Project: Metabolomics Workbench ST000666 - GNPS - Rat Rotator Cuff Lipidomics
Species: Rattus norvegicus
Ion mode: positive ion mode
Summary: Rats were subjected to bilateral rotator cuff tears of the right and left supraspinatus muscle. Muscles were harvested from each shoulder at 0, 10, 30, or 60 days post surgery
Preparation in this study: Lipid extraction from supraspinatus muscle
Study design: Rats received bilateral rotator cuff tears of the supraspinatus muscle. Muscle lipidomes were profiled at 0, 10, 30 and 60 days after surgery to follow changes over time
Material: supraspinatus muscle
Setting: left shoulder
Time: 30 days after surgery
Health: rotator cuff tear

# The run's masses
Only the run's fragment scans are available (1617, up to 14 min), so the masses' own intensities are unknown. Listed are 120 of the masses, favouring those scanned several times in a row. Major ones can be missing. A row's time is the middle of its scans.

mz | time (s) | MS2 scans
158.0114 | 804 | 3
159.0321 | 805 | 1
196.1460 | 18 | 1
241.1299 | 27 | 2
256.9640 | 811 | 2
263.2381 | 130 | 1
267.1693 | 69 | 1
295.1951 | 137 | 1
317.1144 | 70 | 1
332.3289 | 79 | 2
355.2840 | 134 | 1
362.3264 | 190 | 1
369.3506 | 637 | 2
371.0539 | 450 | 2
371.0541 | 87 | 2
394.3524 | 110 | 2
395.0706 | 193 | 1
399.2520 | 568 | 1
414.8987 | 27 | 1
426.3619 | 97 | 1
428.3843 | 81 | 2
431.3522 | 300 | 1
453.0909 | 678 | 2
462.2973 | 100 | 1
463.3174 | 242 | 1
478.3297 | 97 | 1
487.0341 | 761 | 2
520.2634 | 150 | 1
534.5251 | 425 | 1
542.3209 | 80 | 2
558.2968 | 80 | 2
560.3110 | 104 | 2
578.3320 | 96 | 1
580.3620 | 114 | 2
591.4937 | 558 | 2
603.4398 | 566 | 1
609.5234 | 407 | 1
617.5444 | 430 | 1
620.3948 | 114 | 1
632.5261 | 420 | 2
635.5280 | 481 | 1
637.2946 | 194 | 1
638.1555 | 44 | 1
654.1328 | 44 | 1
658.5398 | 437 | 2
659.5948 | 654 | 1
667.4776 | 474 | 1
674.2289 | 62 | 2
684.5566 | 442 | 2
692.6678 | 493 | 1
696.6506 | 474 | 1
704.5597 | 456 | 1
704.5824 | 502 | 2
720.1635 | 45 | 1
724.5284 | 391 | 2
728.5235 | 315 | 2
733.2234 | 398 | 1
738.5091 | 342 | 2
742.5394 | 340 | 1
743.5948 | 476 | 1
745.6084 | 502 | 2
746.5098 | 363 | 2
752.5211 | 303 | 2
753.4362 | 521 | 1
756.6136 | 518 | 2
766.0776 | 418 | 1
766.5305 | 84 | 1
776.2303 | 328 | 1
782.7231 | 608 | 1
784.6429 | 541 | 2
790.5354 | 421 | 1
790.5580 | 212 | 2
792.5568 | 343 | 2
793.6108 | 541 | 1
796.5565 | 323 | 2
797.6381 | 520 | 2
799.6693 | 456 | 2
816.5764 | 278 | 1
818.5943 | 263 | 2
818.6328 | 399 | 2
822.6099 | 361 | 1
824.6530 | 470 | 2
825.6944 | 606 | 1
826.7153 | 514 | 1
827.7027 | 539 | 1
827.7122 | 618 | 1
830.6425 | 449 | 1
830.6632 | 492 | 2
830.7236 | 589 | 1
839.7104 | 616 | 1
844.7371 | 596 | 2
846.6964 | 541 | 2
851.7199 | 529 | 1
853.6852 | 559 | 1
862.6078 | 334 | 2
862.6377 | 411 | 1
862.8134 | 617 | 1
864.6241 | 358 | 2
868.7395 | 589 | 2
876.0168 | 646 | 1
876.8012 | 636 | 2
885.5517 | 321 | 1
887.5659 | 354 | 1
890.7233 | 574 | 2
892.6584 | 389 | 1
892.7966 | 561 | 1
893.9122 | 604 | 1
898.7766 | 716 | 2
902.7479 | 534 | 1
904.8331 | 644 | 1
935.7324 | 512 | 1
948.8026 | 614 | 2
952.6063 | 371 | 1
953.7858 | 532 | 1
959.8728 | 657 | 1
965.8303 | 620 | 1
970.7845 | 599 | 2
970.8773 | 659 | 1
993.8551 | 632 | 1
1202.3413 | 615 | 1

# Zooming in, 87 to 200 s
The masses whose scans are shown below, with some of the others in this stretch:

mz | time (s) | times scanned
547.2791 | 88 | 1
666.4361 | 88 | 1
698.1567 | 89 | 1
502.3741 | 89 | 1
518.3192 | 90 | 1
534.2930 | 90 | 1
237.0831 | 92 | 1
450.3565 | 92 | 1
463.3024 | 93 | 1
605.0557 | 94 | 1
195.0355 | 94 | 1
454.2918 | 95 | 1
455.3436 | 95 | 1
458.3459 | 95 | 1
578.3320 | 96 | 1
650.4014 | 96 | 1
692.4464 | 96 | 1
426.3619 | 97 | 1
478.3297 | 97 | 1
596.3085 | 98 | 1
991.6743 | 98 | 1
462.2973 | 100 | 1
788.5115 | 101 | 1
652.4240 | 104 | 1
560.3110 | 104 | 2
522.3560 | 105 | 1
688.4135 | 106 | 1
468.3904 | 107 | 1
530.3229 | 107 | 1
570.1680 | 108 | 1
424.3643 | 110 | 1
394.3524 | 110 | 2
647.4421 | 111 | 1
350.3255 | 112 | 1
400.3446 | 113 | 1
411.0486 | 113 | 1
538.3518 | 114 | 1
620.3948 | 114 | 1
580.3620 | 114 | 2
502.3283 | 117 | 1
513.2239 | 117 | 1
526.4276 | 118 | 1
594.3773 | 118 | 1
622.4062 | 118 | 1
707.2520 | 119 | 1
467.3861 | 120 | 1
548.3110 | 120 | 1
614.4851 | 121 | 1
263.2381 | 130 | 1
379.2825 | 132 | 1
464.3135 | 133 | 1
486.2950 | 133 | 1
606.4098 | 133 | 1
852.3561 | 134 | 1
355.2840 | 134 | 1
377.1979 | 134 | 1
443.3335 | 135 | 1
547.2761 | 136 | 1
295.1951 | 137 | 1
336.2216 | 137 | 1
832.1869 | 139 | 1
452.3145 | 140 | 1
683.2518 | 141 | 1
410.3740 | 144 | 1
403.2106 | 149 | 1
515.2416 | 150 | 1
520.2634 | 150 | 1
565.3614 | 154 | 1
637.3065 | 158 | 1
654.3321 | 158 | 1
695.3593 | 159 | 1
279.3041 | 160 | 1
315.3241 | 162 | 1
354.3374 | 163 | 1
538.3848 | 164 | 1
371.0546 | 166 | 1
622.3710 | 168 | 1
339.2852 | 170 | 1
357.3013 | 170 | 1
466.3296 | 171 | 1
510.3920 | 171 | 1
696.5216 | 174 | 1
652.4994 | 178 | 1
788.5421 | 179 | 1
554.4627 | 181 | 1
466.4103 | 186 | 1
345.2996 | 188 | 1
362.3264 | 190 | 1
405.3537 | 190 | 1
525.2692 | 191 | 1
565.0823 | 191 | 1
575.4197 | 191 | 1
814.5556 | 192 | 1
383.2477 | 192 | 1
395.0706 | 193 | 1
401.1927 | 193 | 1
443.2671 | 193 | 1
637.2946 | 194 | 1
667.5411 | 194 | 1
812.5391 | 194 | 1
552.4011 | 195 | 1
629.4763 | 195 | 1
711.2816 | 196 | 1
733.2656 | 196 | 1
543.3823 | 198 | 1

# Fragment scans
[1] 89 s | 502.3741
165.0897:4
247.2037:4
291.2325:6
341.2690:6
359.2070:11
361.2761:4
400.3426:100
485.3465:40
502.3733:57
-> Ion formula probably C27H52NO7+. This scan alone may not settle the call.
Annotated peaks: 502.3733 = C27H52NO7+ precursor | 485.3465 = C27H49O7+ | 400.3426 = C23H46NO4+ | 359.2070 = C18H31O7+ | 341.2690 = C20H37O4+

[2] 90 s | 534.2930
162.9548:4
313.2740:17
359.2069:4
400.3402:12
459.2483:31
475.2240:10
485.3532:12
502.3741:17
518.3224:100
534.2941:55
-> Ion formula probably C24H50KNO7P+. This scan alone may not settle the call. Some main peaks are unassigned, so the spectrum may be mixed.

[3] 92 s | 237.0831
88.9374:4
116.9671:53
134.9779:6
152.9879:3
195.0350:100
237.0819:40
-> Likely inorganic or metal-containing ion.

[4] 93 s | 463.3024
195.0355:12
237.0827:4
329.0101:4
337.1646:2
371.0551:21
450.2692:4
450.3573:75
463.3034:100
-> The ion is C25H44NaO6+. Another ion of the same compound would help confirm this. Some main peaks are unassigned, so the spectrum may be mixed.

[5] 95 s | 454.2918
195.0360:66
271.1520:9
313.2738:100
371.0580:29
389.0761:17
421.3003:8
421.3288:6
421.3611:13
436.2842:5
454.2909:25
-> LPE 16:0, C21H44NO7P, [M+H]+; lysophosphatidylethanolamine by its class-specific fragments.
Annotated peaks: 454.2909 = C21H45NO7P+ precursor | 436.2842 = C21H43NO6P+ | 313.2738 = C19H37O3+

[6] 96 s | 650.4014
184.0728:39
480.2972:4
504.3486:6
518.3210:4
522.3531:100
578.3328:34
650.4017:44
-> Probably PC 24:2;O2, C32H60NO10P, as [M+H]+. This scan alone may not settle the call.
Annotated peaks: 650.4017 = C32H61NO10P+ precursor | 522.3531 = C26H53NO7P+ | 184.0728 = C5H15NO4P+

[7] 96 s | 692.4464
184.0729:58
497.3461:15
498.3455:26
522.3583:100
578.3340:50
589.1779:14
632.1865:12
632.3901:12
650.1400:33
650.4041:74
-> Ranked ion formulas (unconfirmed): C35H67NO10P+ 0.08.

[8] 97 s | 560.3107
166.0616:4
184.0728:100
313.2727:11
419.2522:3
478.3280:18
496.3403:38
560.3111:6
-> Tentatively the lipid LPC 18:1 or its isomer PC O-18:1 (C26H52NO7P, [M+K]+). Another ion of the same compound would help confirm this.
Annotated peaks: 560.3111 = C26H52KNO7P+ precursor | 313.2727 = C19H37O3+

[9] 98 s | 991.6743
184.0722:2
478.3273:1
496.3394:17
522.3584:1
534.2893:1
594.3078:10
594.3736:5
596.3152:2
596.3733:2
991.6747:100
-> Tentatively the lipid LPC 16:0 (C24H50NO7P, [2M+H]+). Another ion of the same compound would help confirm this.
Annotated peaks: 991.6747 = C48H101N2O14P2+ precursor | 478.3273 = C24H49NO6P+

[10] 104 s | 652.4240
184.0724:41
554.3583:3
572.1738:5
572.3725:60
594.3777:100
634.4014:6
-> Ranked ion formulas (unconfirmed): C39H58NO7+ 0.11.

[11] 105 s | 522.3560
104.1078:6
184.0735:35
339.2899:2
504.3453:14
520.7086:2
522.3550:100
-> Appears at about the same time as scan 8, and together they fit one molecule, C26H52NO7P, as [M+K]+ there and [M+H]+ here. Level 3: LPC 18:1 | C26H52NO7P | [M+H]+.
Annotated peaks: 522.3550 = C26H53NO7P+ precursor | 504.3453 = C26H51NO6P+ | 339.2899 = C21H39O3+ | 184.0735 = C5H15NO4P+ | 104.1078 = C5H14NO+

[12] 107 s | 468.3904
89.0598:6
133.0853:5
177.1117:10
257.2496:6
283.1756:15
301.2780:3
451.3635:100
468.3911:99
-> C24H54NO7+; most likely C24H50O7 as [M+NH4]+. No structure assigned.
Annotated peaks: 468.3911 = C24H54NO7+ precursor | 451.3635 = C24H51O7+ | 283.1756 = C12H27O7+
Candidates for C24H50O7 [M+NH4]+, with the chance of each: Hexaethylene glycol monododecyl ether, CCCCCCCCCCCCOCCOCCOCCOCCOCCOCCO 0.45 | CCCCCCCCCCC(C)OCCOCCOCCOCCOCCOCCO (in silico) 0.04 | CCCCCCCC(CCCC)OCCOCCOCCOCCOCCOCCO 0.03 | none of these 0.48

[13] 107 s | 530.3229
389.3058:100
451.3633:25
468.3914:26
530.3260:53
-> Lipid: LPE 22:4 (C27H48NO7P, [M+H]+).
Annotated peaks: 530.3260 = C27H49NO7P+ precursor | 451.3633 = C27H49NO4+• | 389.3058 = C25H41O3+

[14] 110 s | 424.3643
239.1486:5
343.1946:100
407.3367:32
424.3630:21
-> The ion is C22H50NO6+. Some main peaks are unassigned, so the spectrum may be mixed.

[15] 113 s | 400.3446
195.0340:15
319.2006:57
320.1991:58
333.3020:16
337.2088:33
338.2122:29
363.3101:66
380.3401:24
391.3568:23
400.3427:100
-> Neutral losses: HF to 380.3401.

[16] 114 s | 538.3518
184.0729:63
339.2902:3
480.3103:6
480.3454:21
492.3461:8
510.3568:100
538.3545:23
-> Tentatively the lipid PC 18:0 (C26H52NO8P, [M+H]+). This scan alone may not settle the call.
Annotated peaks: 538.3545 = C26H53NO8P+ precursor | 510.3568 = C25H53NO7P+ | 492.3461 = C25H51NO6P+ | 480.3454 = C24H51NO6P+ | 480.3103 = C23H47NO7P+ | 184.0729 = C5H15NO4P+

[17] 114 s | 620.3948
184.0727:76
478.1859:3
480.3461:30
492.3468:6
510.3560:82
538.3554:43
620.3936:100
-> Ion formula probably C31H59NO9P+.
Annotated peaks: 620.3936 = C31H59NO9P+ precursor | 510.3560 = C25H53NO7P+ | 492.3468 = C25H51NO6P+ | 480.3461 = C24H51NO6P+ | 184.0727 = C5H15NO4P+

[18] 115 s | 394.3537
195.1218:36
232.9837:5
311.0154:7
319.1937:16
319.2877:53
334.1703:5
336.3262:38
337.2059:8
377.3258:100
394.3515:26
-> Ion formula probably C21H48NO5+.
Annotated peaks: 394.3515 = C21H48NO5+ precursor | 377.3258 = C21H45O5+ | 195.1218 = C8H19O5+
Candidates for C21H44O5 [M+NH4]+, with the chance of each: 2-[2-[2-(2-tridecoxyethoxy)ethoxy]ethoxy]ethanol, CCCCCCCCCCCCCOCCOCCOCCOCCO 0.40 | 2-[2-[2-[2-(11-methyldodecoxy)ethoxy]ethoxy]ethoxy]ethanol, CC(C)CCCCCCCCCCOCCOCCOCCOCCO 0.04 | none of these 0.56

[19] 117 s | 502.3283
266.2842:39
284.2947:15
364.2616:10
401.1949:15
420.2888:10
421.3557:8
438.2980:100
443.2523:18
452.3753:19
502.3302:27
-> Ion formula probably C24H50NNaO6P+. Another ion of the same compound would help confirm this.
Annotated peaks: 502.3302 = C24H50NNaO6P+ precursor | 443.2523 = C21H41NaO6P+ | 438.2980 = C21H45NO6P+ | 420.2888 = C21H43NO5P+ | 284.2947 = C18H38NO+ | 266.2842 = C18H36N+

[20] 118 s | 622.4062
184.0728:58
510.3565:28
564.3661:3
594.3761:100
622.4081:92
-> Ion formula probably C31H61NO9P+. Likely class: Glycerophospholipids.
Annotated peaks: 622.4081 = C31H61NO9P+ precursor | 594.3761 = C29H57NO9P+ | 510.3565 = C25H53NO7P+ | 184.0728 = C5H15NO4P+

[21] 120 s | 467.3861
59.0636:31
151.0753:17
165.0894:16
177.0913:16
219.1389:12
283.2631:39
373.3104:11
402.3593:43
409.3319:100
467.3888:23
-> Ranked ion formulas (unconfirmed): C27H51N2O4+ 0.11.

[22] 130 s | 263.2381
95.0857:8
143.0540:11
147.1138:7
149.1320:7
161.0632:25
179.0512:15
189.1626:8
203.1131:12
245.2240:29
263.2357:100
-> Ion formula probably C18H31O+.

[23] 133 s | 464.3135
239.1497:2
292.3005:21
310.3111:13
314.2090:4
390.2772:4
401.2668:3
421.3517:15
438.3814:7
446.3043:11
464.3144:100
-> Tentatively the lipid LPE O-18:2 (C23H46NO6P, [M+H]+).
Annotated peaks: 464.3144 = C23H47NO6P+ precursor | 446.3043 = C23H45NO5P+ | 390.2772 = C20H41NO4P+ | 314.2090 = C13H33NO5P+ | 310.3111 = C20H40NO+ | 292.3005 = C20H38N+

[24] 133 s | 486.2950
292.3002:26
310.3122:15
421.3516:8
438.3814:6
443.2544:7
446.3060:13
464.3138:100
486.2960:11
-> Appears at about the same time as scan 23, and together they fit one molecule, C23H46NO6P, as [M+H]+ there and [M+Na]+ here. That would make the ion C23H46NNaO6P+.

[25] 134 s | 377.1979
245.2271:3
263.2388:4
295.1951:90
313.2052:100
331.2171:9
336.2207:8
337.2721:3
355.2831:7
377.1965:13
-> Ranked ion formulas (unconfirmed): C20H30N2O3P+ 0.17; C21H30ClN2O2+ 0.10.

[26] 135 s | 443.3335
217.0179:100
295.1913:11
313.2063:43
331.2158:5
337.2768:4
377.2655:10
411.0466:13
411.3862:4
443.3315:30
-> Ion formula probably C23H48NaO6+. Another ion of the same compound would help confirm this. Some main peaks are unassigned, so the spectrum may be mixed.

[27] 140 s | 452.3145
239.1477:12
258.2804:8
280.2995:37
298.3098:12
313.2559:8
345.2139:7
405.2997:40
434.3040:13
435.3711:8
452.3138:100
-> Ion formula probably C22H47NO6P+.
Annotated peaks: 452.3138 = C22H47NO6P+ precursor | 434.3040 = C22H45NO5P+ | 298.3098 = C19H40NO+ | 280.2995 = C19H38N+ | 258.2804 = C16H36NO+

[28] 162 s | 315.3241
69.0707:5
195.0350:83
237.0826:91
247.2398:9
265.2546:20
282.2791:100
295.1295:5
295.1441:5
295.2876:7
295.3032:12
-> Ion formula probably C20H43O2+. This scan alone may not settle the call. Some main peaks are unassigned, so the spectrum may be mixed.

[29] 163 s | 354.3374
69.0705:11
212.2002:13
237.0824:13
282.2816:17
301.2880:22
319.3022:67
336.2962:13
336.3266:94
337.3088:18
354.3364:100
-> The ion is C22H44NO2+.
Annotated peaks: 354.3364 = C22H44NO2+ precursor | 337.3088 = C22H41O2+ | 336.3266 = C22H42NO+ | 301.2880 = C22H37+ | 212.2002 = C13H26NO+ | 69.0705 = C5H9+

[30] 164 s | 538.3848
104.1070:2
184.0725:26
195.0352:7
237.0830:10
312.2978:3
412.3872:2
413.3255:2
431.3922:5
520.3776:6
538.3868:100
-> Level 3: LPC 19:0 | C27H56NO7P | [M+H]+. The spectrum gives chain length, not branching or attachment site.
Annotated peaks: 538.3868 = C27H57NO7P+ precursor | 520.3776 = C27H55NO6P+ | 184.0725 = C5H15NO4P+ | 104.1070 = C5H14NO+

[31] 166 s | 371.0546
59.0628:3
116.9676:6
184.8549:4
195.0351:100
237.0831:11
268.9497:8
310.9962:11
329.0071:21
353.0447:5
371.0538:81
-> Ion formula probably C22H11O6+. May be an in-source fragment.

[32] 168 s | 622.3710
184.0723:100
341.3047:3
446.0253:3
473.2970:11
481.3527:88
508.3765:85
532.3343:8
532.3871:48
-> Ion formula probably C30H57NO10P+.
Annotated peaks: 508.3765 = C26H55NO6P+ | 481.3527 = C28H49O6+ | 184.0723 = C5H15NO4P+

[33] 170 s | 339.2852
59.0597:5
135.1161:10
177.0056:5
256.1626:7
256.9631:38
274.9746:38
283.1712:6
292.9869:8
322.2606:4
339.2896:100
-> By mass alone: 135.1161 C10H15+, 59.0597 C2H7N2+.

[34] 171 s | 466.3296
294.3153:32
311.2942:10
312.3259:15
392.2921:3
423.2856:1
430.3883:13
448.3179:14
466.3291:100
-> C23H49NO6P+; most likely C23H48NO6P as [M+H]+. No structure assigned. Likely class: Glycerophospholipids.
Annotated peaks: 466.3291 = C23H49NO6P+ precursor | 448.3179 = C23H47NO5P+ | 423.2856 = C21H44O6P+ | 392.2921 = C20H43NO4P+ | 312.3259 = C20H42NO+ | 311.2942 = C20H39O2+ | 294.3153 = C20H40N+

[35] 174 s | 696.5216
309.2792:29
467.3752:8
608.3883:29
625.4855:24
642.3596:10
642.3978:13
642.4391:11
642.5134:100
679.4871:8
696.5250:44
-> Ranked ion formulas (unconfirmed): C43H70NO6+ 0.15.

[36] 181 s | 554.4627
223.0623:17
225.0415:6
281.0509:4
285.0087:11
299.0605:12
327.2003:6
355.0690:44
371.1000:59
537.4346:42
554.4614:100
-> Likely siloxane background ion.

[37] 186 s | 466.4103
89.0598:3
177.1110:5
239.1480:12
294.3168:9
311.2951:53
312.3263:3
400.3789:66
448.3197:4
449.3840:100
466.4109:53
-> The ion is C25H56NO6+. Likely class: Organooxygen compounds.
Annotated peaks: 466.4109 = C25H56NO6+ precursor | 449.3840 = C25H53O6+ | 400.3789 = C24H50NO3+ | 239.1480 = C10H23O6+

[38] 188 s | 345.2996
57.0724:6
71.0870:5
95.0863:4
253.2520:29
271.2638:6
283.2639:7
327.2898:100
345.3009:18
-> The ion is C20H41O4+. Likely class: Glycerolipids.
Annotated peaks: 345.3009 = C20H41O4+ precursor | 327.2898 = C20H39O3+ | 283.2639 = C18H35O2+ | 271.2638 = C17H35O2+ | 253.2520 = C17H33O+

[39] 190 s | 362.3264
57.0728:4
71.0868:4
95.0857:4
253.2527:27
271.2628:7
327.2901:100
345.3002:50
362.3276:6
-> Probably MG 17:0, C20H40O4, as [M+NH4]+.
Annotated peaks: 362.3276 = C20H44NO4+ precursor | 345.3002 = C20H41O4+ | 327.2901 = C20H39O3+ | 271.2628 = C17H35O2+ | 253.2527 = C17H33O+

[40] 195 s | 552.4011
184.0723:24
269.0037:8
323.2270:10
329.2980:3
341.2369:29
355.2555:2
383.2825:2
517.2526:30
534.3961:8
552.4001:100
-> [M+H]+ of LPC 20:0, C28H58NO7P (rule-based lipid annotation). The spectrum gives chain length, not branching or attachment site.
Annotated peaks: 552.4001 = C28H59NO7P+ precursor | 184.0723 = C5H15NO4P+

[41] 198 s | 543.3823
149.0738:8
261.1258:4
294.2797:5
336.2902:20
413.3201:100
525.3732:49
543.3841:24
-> C29H55N2O5S+; most likely C29H54N2O5S as [M+H]+. No structure assigned. Likely class: Fatty Acyls.
Annotated peaks: 543.3841 = C29H55N2O5S+ precursor | 525.3732 = C29H53N2O4S+ | 413.3201 = C23H45N2O2S+ | 336.2902 = C21H38NO2+ | 294.2797 = C19H36NO+ | 149.0738 = C5H13N2OS+
Candidates for C29H54N2O5S [M+H]+, with the chance of each: CCCCCCCCC=CCCCCCCCC(=O)SCCNC(=O)CCNC(=O)C(O)C(C)(C)CO (in silico) 0.17 | none of these 0.83

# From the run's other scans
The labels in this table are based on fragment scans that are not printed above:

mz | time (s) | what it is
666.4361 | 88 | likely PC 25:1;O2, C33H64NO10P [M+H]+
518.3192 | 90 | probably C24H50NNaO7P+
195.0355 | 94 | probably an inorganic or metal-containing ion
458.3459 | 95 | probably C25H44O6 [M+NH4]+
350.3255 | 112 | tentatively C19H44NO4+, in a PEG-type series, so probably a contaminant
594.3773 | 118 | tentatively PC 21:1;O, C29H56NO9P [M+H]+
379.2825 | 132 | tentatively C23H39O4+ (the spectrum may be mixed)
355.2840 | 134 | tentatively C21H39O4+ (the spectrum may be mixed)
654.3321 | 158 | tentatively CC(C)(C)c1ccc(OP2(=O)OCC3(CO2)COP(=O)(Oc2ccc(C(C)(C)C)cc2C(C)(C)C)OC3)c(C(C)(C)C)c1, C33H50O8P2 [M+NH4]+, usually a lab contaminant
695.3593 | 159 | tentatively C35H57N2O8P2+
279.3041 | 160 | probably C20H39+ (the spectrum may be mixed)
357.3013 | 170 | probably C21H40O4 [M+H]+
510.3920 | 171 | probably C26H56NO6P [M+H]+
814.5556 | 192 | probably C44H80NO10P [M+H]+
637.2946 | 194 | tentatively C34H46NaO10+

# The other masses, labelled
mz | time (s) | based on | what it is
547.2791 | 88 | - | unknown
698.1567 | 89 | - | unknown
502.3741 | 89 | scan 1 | tentatively C27H52NO7+
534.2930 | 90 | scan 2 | tentatively C24H50KNO7P+ (the spectrum may be mixed)
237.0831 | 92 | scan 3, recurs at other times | probably an inorganic or metal-containing ion (perhaps background, or a peak's tail)
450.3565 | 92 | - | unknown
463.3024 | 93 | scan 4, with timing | probably [M+Na]+ of the molecule that gives 458.3459 (C25H44O6)
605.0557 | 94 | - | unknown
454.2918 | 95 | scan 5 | LPE 16:0, C21H44NO7P [M+H]+
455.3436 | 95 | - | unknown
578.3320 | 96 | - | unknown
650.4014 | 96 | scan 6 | likely PC 24:2;O2, C32H60NO10P [M+H]+
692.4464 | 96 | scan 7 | unknown
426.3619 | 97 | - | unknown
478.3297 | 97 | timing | probably [M+H-H2O]+ of the molecule that gives 991.6743 (tentatively LPC 16:0)
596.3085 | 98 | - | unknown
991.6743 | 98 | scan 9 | tentatively LPC 16:0, C24H50NO7P [2M+H]+
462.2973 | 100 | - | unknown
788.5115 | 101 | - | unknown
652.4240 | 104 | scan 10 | unknown
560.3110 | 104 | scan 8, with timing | probably [M+K]+ of the molecule that gives 522.3560 (LPC 18:1)
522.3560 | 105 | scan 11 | LPC 18:1, C26H52NO7P [M+H]+
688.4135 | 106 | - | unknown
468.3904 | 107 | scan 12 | probably C24H50O7 [M+NH4]+
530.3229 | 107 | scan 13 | LPE 22:4, C27H48NO7P [M+H]+
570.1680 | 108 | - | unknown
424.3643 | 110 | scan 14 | probably C22H50NO6+ (the spectrum may be mixed)
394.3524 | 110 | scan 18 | tentatively C21H48NO5+, in a PEG-type series, so probably a contaminant
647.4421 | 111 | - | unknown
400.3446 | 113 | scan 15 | unknown
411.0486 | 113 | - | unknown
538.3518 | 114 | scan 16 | tentatively PC 18:0, C26H52NO8P [M+H]+
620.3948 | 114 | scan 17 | tentatively C31H59NO9P+
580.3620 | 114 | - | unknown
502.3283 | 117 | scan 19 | tentatively C24H50NNaO6P+
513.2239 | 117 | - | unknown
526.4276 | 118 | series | probably an ethoxylated polymer, one of a series 44.026 Da apart in neutral mass
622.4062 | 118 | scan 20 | tentatively C31H61NO9P+
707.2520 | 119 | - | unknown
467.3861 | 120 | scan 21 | unknown
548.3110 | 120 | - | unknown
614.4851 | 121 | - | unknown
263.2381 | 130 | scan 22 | tentatively C18H31O+
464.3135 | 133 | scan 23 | tentatively LPE O-18:2, C23H46NO6P [M+H]+
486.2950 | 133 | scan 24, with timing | probably [M+Na]+ of the molecule that gives 464.3135 (tentatively LPE O-18:2)
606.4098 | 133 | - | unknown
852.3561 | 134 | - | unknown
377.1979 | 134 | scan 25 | unknown
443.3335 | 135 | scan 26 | tentatively C23H48NaO6+ (the spectrum may be mixed)
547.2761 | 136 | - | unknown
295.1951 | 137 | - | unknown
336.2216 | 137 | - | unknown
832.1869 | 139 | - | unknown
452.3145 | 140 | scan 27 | tentatively C22H47NO6P+
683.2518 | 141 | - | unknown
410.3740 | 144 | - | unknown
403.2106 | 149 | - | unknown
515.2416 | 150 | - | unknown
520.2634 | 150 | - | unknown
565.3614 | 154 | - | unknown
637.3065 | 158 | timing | probably [M+H]+ of the molecule that gives 654.3321 (C33H50O8P2), usually a lab contaminant
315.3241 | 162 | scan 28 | tentatively C20H43O2+ (the spectrum may be mixed)
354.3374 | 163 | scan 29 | C22H44NO2+
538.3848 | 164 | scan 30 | LPC 19:0, C27H56NO7P [M+H]+
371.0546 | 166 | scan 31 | tentatively C22H11O6+
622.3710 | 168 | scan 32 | tentatively C30H57NO10P+
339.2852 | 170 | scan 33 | unknown
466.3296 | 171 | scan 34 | probably C23H48NO6P [M+H]+
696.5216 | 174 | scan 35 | unknown
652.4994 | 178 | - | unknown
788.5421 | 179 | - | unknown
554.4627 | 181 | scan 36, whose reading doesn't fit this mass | unknown
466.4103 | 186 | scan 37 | C25H56NO6+
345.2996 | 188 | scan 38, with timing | probably [M+H]+ of the molecule that gives 362.3264 (likely MG 17:0)
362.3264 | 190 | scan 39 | likely MG 17:0, C20H40O4 [M+NH4]+
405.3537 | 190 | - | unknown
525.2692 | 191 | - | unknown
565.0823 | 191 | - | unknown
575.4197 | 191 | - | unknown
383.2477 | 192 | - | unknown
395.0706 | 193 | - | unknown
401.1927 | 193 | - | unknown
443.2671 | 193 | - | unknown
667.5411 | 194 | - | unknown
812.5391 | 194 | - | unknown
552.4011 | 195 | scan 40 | LPC 20:0, C28H58NO7P [M+H]+
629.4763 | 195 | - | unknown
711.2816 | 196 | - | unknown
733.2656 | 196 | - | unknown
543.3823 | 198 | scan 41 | probably C29H54N2O5S [M+H]+

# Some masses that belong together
- At 95 s, 2 masses probably come from one molecule, C25H44O6: 458.3459 [M+NH4]+ and 463.3024 [M+Na]+.
- At 98 s, 2 masses probably come from one molecule, tentatively LPC 16:0 (C24H50NO7P): 991.6743 [2M+H]+ and 478.3297 [M+H-H2O]+.
- At 105 s, 2 masses probably come from one molecule, LPC 18:1 (C26H52NO7P): 522.3560 [M+H]+ and 560.3110 [M+K]+.
- At 133 s, 2 masses probably come from one molecule, tentatively LPE O-18:2 (C23H46NO6P): 464.3135 [M+H]+ and 486.2950 [M+Na]+.
- At 158 s, 2 masses probably come from one molecule, tentatively CC(C)(C)c1ccc(OP2(=O)OCC3(CO2)COP(=O)(Oc2ccc(C(C)(C)C)cc2C(C)(C)C)OC3)c(C(C)(C)C)c1 (C33H50O8P2), usually a lab contaminant: 654.3321 [M+NH4]+ and 637.3065 [M+H]+.
- At 190 s, 2 masses probably come from one molecule, likely MG 17:0 (C20H40O4): 362.3264 [M+NH4]+ and 345.2996 [M+H]+.